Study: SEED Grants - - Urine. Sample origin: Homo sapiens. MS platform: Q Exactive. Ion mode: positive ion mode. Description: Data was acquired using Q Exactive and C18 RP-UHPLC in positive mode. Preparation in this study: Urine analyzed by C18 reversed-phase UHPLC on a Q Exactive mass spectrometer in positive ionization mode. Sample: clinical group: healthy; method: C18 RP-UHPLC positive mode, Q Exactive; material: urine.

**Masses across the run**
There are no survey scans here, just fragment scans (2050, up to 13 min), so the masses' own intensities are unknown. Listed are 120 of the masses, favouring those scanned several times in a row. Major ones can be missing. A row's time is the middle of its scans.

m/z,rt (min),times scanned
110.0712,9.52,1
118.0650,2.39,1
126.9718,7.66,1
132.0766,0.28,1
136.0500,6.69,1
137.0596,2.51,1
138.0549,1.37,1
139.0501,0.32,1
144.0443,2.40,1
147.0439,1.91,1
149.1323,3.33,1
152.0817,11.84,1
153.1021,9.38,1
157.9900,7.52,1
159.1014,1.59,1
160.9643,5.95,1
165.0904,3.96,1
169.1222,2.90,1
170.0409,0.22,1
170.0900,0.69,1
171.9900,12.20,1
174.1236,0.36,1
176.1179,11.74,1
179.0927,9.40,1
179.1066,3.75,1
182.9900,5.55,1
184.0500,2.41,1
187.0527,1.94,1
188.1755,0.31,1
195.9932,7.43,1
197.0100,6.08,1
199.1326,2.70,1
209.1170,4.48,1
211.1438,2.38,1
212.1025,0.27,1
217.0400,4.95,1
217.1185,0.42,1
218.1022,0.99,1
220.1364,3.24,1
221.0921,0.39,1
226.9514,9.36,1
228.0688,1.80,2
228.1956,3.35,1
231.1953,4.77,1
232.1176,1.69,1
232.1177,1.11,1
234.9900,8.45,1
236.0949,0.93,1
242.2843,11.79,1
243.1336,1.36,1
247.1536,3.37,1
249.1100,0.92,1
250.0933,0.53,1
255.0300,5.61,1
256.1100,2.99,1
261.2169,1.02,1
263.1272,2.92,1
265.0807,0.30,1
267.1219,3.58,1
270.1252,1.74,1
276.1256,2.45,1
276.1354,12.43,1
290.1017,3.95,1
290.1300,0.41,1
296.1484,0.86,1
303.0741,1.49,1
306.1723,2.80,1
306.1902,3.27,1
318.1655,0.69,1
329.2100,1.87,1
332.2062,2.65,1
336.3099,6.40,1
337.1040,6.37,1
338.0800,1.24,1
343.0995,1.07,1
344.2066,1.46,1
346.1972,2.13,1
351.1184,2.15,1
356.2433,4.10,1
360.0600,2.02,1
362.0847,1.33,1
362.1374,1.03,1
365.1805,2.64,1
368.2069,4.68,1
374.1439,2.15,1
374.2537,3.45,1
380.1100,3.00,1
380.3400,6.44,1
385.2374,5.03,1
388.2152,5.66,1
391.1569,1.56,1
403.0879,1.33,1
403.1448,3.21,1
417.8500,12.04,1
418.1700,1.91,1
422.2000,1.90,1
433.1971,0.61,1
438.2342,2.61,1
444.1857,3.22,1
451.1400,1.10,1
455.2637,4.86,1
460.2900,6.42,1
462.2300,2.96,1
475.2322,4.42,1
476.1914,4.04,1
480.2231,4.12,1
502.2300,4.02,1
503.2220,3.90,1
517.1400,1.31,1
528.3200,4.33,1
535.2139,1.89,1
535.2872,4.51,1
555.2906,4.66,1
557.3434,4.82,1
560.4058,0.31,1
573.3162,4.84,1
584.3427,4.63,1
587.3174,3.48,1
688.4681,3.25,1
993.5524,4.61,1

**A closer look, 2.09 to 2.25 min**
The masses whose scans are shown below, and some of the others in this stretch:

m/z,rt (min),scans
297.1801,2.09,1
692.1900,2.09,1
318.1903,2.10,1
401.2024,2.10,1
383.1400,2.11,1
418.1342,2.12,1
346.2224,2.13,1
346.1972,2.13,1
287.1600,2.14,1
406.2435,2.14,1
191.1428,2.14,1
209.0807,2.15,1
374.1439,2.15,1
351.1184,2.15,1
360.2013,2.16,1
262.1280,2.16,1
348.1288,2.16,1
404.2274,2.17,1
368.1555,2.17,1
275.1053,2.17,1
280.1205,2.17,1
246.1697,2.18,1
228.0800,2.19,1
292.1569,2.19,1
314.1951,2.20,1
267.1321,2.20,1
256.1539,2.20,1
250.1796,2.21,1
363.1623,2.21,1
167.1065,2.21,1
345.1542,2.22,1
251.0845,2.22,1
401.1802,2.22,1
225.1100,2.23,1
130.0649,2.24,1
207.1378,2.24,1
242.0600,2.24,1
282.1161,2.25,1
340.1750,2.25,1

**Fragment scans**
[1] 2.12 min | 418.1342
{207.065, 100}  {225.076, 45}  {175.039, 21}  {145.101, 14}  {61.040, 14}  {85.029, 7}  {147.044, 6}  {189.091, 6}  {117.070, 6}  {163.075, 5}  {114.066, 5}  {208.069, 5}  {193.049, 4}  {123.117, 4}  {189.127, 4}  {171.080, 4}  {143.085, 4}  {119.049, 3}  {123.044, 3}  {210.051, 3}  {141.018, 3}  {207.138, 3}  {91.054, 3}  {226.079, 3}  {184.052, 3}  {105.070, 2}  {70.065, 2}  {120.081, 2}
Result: Tentatively Sinapic acid glucuronide, COc1cc(C=CC(=O)O)cc(OC)c1OC1OC(C(=O)O)C(O)C(O)C1O or a related isomer (C17H20O11, [M+NH4]+). Confidence 0.52. Class: Organooxygen compounds.
Fragment ions: 225.076: C11H13O5+ | 207.065: C11H11O4+ | 193.049: C10H9O4+ | 189.127: C13H17O+ | 189.091: C12H13O2+ | 175.039: C10H7O3+ | 163.075: C10H11O2+ | 147.044: C9H7O2+ | 145.101: C11H13+ | 123.117: C9H15+ | 117.070: C9H9+ | 85.029: C4H5O2+
Ranked candidates for C17H20O11 [M+NH4]+: 0.11 Sinapic acid glucuronide, COc1cc(C=CC(=O)O)cc(OC)c1OC1OC(C(=O)O)C(O)C(O)C1O | 0.89 other

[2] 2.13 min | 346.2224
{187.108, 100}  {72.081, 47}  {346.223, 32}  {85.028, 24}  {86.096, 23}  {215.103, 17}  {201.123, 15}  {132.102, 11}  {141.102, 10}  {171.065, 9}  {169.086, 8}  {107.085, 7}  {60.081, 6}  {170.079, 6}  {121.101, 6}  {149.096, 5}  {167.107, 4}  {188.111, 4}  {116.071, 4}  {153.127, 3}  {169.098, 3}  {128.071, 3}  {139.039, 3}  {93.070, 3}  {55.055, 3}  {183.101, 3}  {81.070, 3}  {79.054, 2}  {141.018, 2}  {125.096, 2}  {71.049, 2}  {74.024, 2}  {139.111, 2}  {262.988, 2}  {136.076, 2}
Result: Best ion formula, uncertain: C17H32NO6+. This scan alone may not settle the call. Much of the strong signal is not assigned to this ion.

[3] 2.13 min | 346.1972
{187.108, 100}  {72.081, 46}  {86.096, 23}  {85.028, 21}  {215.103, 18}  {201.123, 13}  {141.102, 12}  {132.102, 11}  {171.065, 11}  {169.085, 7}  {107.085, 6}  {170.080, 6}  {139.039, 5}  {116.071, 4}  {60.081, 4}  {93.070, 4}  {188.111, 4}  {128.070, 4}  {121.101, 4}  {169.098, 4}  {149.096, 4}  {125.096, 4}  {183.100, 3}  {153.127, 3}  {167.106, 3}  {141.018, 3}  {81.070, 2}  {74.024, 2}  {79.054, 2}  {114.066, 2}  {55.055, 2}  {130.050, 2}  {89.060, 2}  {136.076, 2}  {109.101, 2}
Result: Tentatively Asp-Val-Leu, CC(C)CC(NC(=O)C(NC(=O)C(N)CC(=O)O)C(C)C)C(=O)O or a related isomer (C15H27N3O6, [M+H]+). Confidence 0.50.
Fragment ions: 215.103: C9H15N2O4+ | 201.123: C9H17N2O3+ | 187.108: C8H15N2O3+ | 171.065: C8H11O4+ | 170.080: C8H12NO3+ | 169.085: C9H13O3+ | 141.102: C7H13N2O+ | 139.039: C7H7O3+ | 132.102: C6H14NO2+ | 116.071: C5H10NO2+ | 107.085: C8H11+ | 86.096: C5H12N+ | 85.028: C4H5O2+ | 72.081: C4H10N+

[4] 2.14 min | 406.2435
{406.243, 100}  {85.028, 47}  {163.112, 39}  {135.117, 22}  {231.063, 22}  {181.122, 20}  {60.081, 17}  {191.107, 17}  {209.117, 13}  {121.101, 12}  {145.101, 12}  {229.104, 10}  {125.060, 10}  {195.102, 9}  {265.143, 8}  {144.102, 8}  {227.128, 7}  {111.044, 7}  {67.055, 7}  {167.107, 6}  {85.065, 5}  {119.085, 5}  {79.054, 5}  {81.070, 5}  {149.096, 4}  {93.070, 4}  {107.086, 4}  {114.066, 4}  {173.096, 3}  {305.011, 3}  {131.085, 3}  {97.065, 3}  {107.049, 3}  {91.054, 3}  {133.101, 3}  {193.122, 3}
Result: Best ion formula, uncertain: C19H36NO8+. The call may need more than this one scan. Confidence 0.57.
Fragment ions: 406.243: C19H36NO8+ precursor | 227.128: C12H19O4+ | 209.117: C12H17O3+ | 195.102: C11H15O3+ | 193.122: C12H17O2+ | 191.107: C12H15O2+ | 181.122: C11H17O2+ | 173.096: C12H13O+ | 167.107: C10H15O2+ | 163.112: C11H15O+ | 149.096: C10H13O+ | 145.101: C11H13+ | 135.117: C10H15+ | 133.101: C10H13+ | 131.085: C10H11+ | 125.060: C7H9O2+ | 121.101: C9H13+ | 119.085: C9H11+ | 111.044: C6H7O2+ | 107.086: C8H11+ | 107.049: C7H7O+ | 97.065: C6H9O+ | 93.070: C7H9+ | 91.054: C7H7+ | 85.065: C5H9O+ | 85.028: C4H5O2+ | 81.070: C6H9+ | 79.054: C6H7+ | 67.055: C5H7+

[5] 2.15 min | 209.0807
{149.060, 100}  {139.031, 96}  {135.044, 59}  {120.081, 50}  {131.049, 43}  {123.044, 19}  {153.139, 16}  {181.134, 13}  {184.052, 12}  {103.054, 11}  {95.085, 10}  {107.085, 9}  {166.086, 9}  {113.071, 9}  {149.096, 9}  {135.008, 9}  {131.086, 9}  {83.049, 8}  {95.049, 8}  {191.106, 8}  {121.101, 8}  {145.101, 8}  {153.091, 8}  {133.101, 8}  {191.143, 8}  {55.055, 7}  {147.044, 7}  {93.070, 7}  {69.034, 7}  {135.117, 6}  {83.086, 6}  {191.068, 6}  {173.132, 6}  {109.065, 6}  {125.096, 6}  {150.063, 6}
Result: Losses from the precursor: C2H4O2 to 149.060. Small ions: 149.096 C10H13O+, 133.101 C10H13+, 131.086 C10H11+, 123.044 C7H7O2+, 121.101 C9H13+, 113.071 C5H9N2O+, 109.065 C7H9O+, 107.085 C8H11+, 103.054 C8H7+, 95.085 C7H11+, 93.070 C7H9+, 83.086 C6H11+, 83.049 C5H7O+, 69.034 C4H5O+, 55.055 C4H7+. Formula: undetermined. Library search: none.

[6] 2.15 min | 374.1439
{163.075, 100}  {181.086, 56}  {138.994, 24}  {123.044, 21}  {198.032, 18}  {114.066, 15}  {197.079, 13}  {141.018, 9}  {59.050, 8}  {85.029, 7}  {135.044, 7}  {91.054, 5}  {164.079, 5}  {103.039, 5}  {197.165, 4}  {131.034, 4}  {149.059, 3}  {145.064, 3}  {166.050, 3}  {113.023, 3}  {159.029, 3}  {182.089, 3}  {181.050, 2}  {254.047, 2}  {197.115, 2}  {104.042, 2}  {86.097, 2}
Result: C16H24NO9+; most likely C16H20O9 as [M+NH4]+. No structure assigned. Confidence 0.96. Class: Organooxygen compounds.
Fragment ions: 181.086: C10H13O3+ | 163.075: C10H11O2+ | 141.018: C6H5O4+ | 135.044: C8H7O2+ | 123.044: C7H7O2+ | 103.039: C4H7O3+ | 91.054: C7H7+ | 85.029: C4H5O2+ | 59.050: C3H7O+

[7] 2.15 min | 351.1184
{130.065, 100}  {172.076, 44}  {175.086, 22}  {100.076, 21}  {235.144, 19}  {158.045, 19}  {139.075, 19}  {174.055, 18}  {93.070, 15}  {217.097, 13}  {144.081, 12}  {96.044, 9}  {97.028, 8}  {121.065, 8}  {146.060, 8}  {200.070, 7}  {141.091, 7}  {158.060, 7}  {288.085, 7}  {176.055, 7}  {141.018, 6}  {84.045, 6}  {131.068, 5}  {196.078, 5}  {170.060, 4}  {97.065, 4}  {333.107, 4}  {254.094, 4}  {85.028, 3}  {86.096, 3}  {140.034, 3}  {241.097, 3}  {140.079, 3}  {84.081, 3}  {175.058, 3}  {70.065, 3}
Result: C16H19N2O7+; most likely C16H18N2O7 as [M+H]+. No structure assigned. Confidence 0.97.
Fragment ions: 288.085: C15H14NO5+ (CH5NO2 lost) | 235.144: C13H19N2O2+ | 217.097: C12H13N2O2+ | 200.070: C12H10NO2+ | 176.055: C6H10NO5+ | 175.086: C10H11N2O+ | 174.055: C10H8NO2+ | 172.076: C11H10NO+ | 170.060: C11H8NO+ | 158.060: C10H8NO+ | 158.045: C6H8NO4+ | 146.060: C9H8NO+ | 144.081: C10H10N+ | 141.091: C8H13O2+ | 141.018: C6H5O4+ | 139.075: C8H11O2+ | 130.065: C9H8N+ | 121.065: C8H9O+ | 100.076: C5H10NO+ | 97.065: C6H9O+ | 97.028: C5H5O2+ | 96.044: C5H6NO+ | 93.070: C7H9+ | 84.045: C4H6NO+

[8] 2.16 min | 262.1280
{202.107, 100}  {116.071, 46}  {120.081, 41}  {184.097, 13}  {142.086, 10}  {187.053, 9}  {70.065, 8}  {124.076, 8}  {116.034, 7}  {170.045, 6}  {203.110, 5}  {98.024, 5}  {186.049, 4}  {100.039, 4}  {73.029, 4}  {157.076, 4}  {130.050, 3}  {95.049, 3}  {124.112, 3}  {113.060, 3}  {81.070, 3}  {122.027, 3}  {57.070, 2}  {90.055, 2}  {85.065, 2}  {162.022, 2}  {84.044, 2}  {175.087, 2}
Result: C11H20NO6+; most likely C11H19NO6 as [M+H]+. No structure assigned. Confidence 0.96. Class: Carboxylic acids and derivatives.
Fragment ions: 202.107: C9H16NO4+ (C2H4O2 lost) | 184.097: C9H14NO3+ (C2H6O3 lost) | 142.086: C7H12NO2+ | 124.076: C7H10NO+ | 120.081: C8H10N+ | 116.071: C5H10NO2+ | 116.034: C4H6NO3+ | 98.024: C4H4NO2+ | 70.065: C4H8N+
Ranked candidates for C11H19NO6 [M+H]+: 0.12 CC(=O)OCC(C)(C)C(O)C(=O)NCCC(=O)O (in silico) | 0.05 CC(=O)OC(=O)CCNC(=O)C(O)C(C)(C)CO | 0.83 other

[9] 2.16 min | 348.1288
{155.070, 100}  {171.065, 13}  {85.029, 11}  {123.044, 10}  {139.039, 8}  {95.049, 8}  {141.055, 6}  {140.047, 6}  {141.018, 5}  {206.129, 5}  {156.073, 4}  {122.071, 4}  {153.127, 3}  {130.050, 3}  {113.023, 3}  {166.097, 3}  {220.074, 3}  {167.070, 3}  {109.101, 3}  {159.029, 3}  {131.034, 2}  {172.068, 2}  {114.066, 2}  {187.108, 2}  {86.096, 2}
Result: Ion formula C14H22NO9+; adduct and structure open. Confidence 1.00. Class: Organooxygen compounds.
Fragment ions: 171.065: C8H11O4+ | 155.070: C8H11O3+ | 141.055: C7H9O3+ | 141.018: C6H5O4+ | 139.039: C7H7O3+ | 123.044: C7H7O2+ | 95.049: C6H7O+ | 85.029: C4H5O2+

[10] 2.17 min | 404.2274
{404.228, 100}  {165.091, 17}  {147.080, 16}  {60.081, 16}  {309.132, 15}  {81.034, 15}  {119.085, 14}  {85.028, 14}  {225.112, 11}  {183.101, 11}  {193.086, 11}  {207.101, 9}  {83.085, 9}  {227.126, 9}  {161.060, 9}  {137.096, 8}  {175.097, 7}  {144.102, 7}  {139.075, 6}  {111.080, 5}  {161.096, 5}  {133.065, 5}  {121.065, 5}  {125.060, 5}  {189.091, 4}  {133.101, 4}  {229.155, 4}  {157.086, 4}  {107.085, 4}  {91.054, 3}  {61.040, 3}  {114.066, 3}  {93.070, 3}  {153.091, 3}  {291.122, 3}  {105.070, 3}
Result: Tentative formulas, best first: C19H34NO8+, score 0.85. Assuming C19H34NO8+: peaks explained: 309.132 C16H21O6+, 291.122 C16H19O5+, 225.112 C12H17O4+, 207.101 C12H15O3+, 193.086 C11H13O3+, 189.091 C12H13O2+, 183.101 C10H15O3+, 175.097 C8H15O4+, 165.091 C10H13O2+, 161.096 C11H13O+, 161.060 C10H9O2+, 157.086 C8H13O3+, 153.091 C9H13O2+, 147.080 C10H11O+, 139.075 C8H11O2+, 137.096 C9H13O+, 133.101 C10H13+, 133.065 C9H9O+, 125.060 C7H9O2+, 121.065 C8H9O+, 119.085 C9H11+, 111.080 C7H11O+, 107.085 C8H11+, 105.070 C8H9+, 93.070 C7H9+, 91.054 C7H7+, 85.028 C4H5O2+, 83.085 C6H11+, 81.034 C5H5O+. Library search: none.

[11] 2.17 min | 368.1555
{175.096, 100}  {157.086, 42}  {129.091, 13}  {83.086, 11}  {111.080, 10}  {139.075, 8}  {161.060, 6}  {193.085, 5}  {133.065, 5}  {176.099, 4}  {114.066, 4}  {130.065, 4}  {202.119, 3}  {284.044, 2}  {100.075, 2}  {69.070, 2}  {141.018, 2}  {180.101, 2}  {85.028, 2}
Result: C14H26NO10+; most likely C14H22O10 as [M+NH4]+. No structure assigned. Confidence 0.98.
Fragment ions: 193.085: C11H13O3+ | 175.096: C8H15O4+ | 161.060: C10H9O2+ | 157.086: C8H13O3+ | 139.075: C8H11O2+ | 133.065: C9H9O+ | 129.091: C7H13O2+ | 111.080: C7H11O+ | 83.086: C6H11+
Ranked candidates for C14H22O10 [M+NH4]+: 0.16 O=C(O)CCCCCCC(=O)OC1OC(C(=O)O)C(O)C(O)C1O (in silico) | 0.84 other

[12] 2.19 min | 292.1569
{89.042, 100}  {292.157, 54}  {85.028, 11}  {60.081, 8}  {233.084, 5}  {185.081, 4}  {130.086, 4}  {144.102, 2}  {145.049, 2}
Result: Best ion formula, uncertain: C13H26NO4S+. This scan alone may not settle the call. Confidence 0.77.
Fragment ions: 292.157: C13H26NO4S+ precursor | 233.084: C10H17O4S+ (C3H9N lost) | 185.081: C9H13O4+ | 89.042: C4H9S+ | 85.028: C4H5O2+ | 60.081: C3H10N+

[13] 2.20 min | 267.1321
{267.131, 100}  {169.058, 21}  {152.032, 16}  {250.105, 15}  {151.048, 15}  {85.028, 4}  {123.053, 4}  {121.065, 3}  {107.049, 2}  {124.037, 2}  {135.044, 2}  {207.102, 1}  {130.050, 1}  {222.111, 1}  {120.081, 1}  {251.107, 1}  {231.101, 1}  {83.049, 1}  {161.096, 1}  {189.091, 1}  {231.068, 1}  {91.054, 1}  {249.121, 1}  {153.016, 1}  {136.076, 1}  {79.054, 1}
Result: Likely hexanoylglutamine, CCCCCC(=O)NC(CCC(N)=O)C(=O)O or a close isomer (C11H20N2O4, [M+Na]+). Confidence 0.89. Class: Carboxylic acids and derivatives.
Fragment ions: 267.131: C11H20N2NaO4+ precursor | 250.105: C11H17NNaO4+ (NH3 lost) | 222.111: C10H17NNaO3+ (CH3NO lost) | 169.058: C5H10N2NaO3+ (C6H10O lost) | 152.032: C5H7NNaO3+ | 151.048: C5H8N2NaO2+ | 135.044: C8H7O2+ | 130.050: C5H8NO3+ | 124.037: C4H7NNaO2+ | 123.053: C4H8N2NaO+ | 121.065: C8H9O+ | 120.081: C8H10N+ | 107.049: C7H7O+ | 85.028: C4H5O2+
Ranked candidates for C11H20N2O4 [M+Na]+: 0.36 hexanoylglutamine, CCCCCC(=O)NC(CCC(N)=O)C(=O)O | 0.07 isocaproylglutamine, CC(C)CCC(=O)NC(CCC(N)=O)C(=O)O | 0.57 other

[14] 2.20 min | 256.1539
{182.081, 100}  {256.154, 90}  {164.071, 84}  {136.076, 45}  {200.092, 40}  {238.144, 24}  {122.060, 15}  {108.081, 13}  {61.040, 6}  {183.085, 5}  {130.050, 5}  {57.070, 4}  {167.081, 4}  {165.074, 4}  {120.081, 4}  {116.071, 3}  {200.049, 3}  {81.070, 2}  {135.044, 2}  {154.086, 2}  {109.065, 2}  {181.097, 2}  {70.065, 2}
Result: Best ion formula, uncertain: C13H22NO4+. Confidence 0.54.
Fragment ions: 256.154: C13H22NO4+ precursor | 238.144: C13H20NO3+ (H2O lost) | 200.092: C9H14NO4+ (C4H8 lost) | 182.081: C9H12NO3+ (C4H10O lost) | 136.076: C8H10NO+ | 130.050: C5H8NO3+ | 122.060: C7H8NO+ | 108.081: C7H10N+ | 57.070: C4H9+

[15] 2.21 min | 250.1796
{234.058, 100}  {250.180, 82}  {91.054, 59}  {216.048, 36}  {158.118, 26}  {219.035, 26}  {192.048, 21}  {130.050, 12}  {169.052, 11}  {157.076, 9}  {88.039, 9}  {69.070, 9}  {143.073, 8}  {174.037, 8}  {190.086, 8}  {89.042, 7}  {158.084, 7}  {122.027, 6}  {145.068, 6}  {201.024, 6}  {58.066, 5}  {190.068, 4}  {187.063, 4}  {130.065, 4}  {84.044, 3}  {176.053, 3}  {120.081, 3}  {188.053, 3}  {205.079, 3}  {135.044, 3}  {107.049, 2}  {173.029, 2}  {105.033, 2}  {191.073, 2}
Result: C15H24NO2+; most likely C15H24NO2 as [M]+. No structure assigned. Much of the strong signal is not assigned to this ion.

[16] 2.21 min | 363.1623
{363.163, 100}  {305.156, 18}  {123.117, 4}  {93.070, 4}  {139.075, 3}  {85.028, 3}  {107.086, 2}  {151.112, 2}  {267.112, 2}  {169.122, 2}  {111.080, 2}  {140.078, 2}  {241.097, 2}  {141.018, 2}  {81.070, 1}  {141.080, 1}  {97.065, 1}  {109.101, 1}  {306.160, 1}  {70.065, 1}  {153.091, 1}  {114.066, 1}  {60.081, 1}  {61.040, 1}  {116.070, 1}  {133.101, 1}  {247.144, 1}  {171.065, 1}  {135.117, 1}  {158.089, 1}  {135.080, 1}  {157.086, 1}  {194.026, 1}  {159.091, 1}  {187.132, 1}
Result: Small ions: 169.122 C10H17O2+, 151.112 C10H15O+, 133.101 C10H13+, 123.117 C9H15+, 116.070 C5H10NO2+, 114.066 C4H8N3O+, 109.101 C8H13+, 107.086 C8H11+, 97.065 C6H9O+, 93.070 C7H9+, 85.028 C4H5O2+, 81.070 C6H9+, 70.065 C4H8N+, 60.081 C3H10N+. Formula: undetermined. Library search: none.

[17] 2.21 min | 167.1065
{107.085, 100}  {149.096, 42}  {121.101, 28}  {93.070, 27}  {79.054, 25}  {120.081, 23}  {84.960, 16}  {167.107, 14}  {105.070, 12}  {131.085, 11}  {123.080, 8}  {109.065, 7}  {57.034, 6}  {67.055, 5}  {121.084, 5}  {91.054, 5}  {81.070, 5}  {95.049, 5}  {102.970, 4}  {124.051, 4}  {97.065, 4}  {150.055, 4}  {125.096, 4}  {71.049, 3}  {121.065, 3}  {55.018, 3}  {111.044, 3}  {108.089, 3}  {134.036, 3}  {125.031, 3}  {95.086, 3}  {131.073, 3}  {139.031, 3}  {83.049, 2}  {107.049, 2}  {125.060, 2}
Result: Losses from the precursor: H2O to 149.096, 2 H2O to 131.085, CH2O2 to 121.101, C2H4O2 to 107.085. Tentative formulas, best first: C10H15O2+, score 0.93. Assuming C10H15O2+: fragments: 149.096 C10H13O+, 131.085 C10H11+, 123.080 C8H11O+, 121.101 C9H13+, 109.065 C7H9O+, 107.085 C8H11+, 105.070 C8H9+, 97.065 C6H9O+, 95.049 C6H7O+, 93.070 C7H9+, 91.054 C7H7+, 81.070 C6H9+, 79.054 C6H7+, 67.055 C5H7+, 57.034 C3H5O+. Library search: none.

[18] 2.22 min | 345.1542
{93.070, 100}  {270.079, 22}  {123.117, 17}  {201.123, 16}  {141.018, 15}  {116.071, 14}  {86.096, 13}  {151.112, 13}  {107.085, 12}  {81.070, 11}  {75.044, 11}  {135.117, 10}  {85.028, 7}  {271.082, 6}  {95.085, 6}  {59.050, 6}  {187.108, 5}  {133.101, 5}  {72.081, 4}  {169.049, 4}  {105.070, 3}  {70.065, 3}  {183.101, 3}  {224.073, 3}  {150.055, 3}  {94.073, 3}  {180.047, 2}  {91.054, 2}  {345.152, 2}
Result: Small ions: 151.112 C10H15O+, 135.117 C10H15+, 123.117 C9H15+, 116.071 C5H10NO2+, 107.085 C8H11+, 95.085 C7H11+, 93.070 C7H9+, 86.096 C5H12N+, 85.028 C4H5O2+, 81.070 C6H9+, 75.044 C3H7O2+, 59.050 C3H7O+. Formula: undetermined. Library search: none.

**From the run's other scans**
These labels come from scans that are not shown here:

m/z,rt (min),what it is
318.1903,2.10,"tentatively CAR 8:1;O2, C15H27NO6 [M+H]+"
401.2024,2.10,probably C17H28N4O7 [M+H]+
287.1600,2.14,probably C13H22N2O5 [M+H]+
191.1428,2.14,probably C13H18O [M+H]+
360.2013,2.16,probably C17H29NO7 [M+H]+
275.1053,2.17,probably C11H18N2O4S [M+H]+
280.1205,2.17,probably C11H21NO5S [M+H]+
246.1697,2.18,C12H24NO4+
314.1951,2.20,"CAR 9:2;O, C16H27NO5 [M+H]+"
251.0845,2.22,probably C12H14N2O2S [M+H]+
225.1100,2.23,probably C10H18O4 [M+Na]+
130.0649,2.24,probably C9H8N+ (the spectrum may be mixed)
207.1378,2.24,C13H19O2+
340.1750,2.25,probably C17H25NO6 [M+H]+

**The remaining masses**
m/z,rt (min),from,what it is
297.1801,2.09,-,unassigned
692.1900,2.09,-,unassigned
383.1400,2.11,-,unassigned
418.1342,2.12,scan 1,"tentatively Sinapic acid glucuronide or an isomer, C17H20O11 [M+NH4]+"
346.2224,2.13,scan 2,tentatively C17H32NO6+ (the spectrum may be mixed)
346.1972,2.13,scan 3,"tentatively Asp-Val-Leu or an isomer, C15H27N3O6 [M+H]+"
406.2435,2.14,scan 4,tentatively C19H36NO8+
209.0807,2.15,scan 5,unassigned
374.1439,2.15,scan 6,probably C16H20O9 [M+NH4]+
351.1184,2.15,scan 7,probably C16H18N2O7 [M+H]+
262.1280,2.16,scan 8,probably C11H19NO6 [M+H]+
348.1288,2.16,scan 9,C14H22NO9+
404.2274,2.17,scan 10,unassigned
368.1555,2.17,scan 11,probably C14H22O10 [M+NH4]+
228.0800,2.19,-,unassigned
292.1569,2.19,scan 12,tentatively C13H26NO4S+
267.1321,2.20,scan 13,"likely hexanoylglutamine or an isomer, C11H20N2O4 [M+Na]+"
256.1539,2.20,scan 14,tentatively C13H22NO4+
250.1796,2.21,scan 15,probably C15H24NO2 [M]+ (the spectrum may be mixed)
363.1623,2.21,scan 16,unassigned
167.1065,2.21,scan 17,unassigned
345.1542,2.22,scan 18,unassigned
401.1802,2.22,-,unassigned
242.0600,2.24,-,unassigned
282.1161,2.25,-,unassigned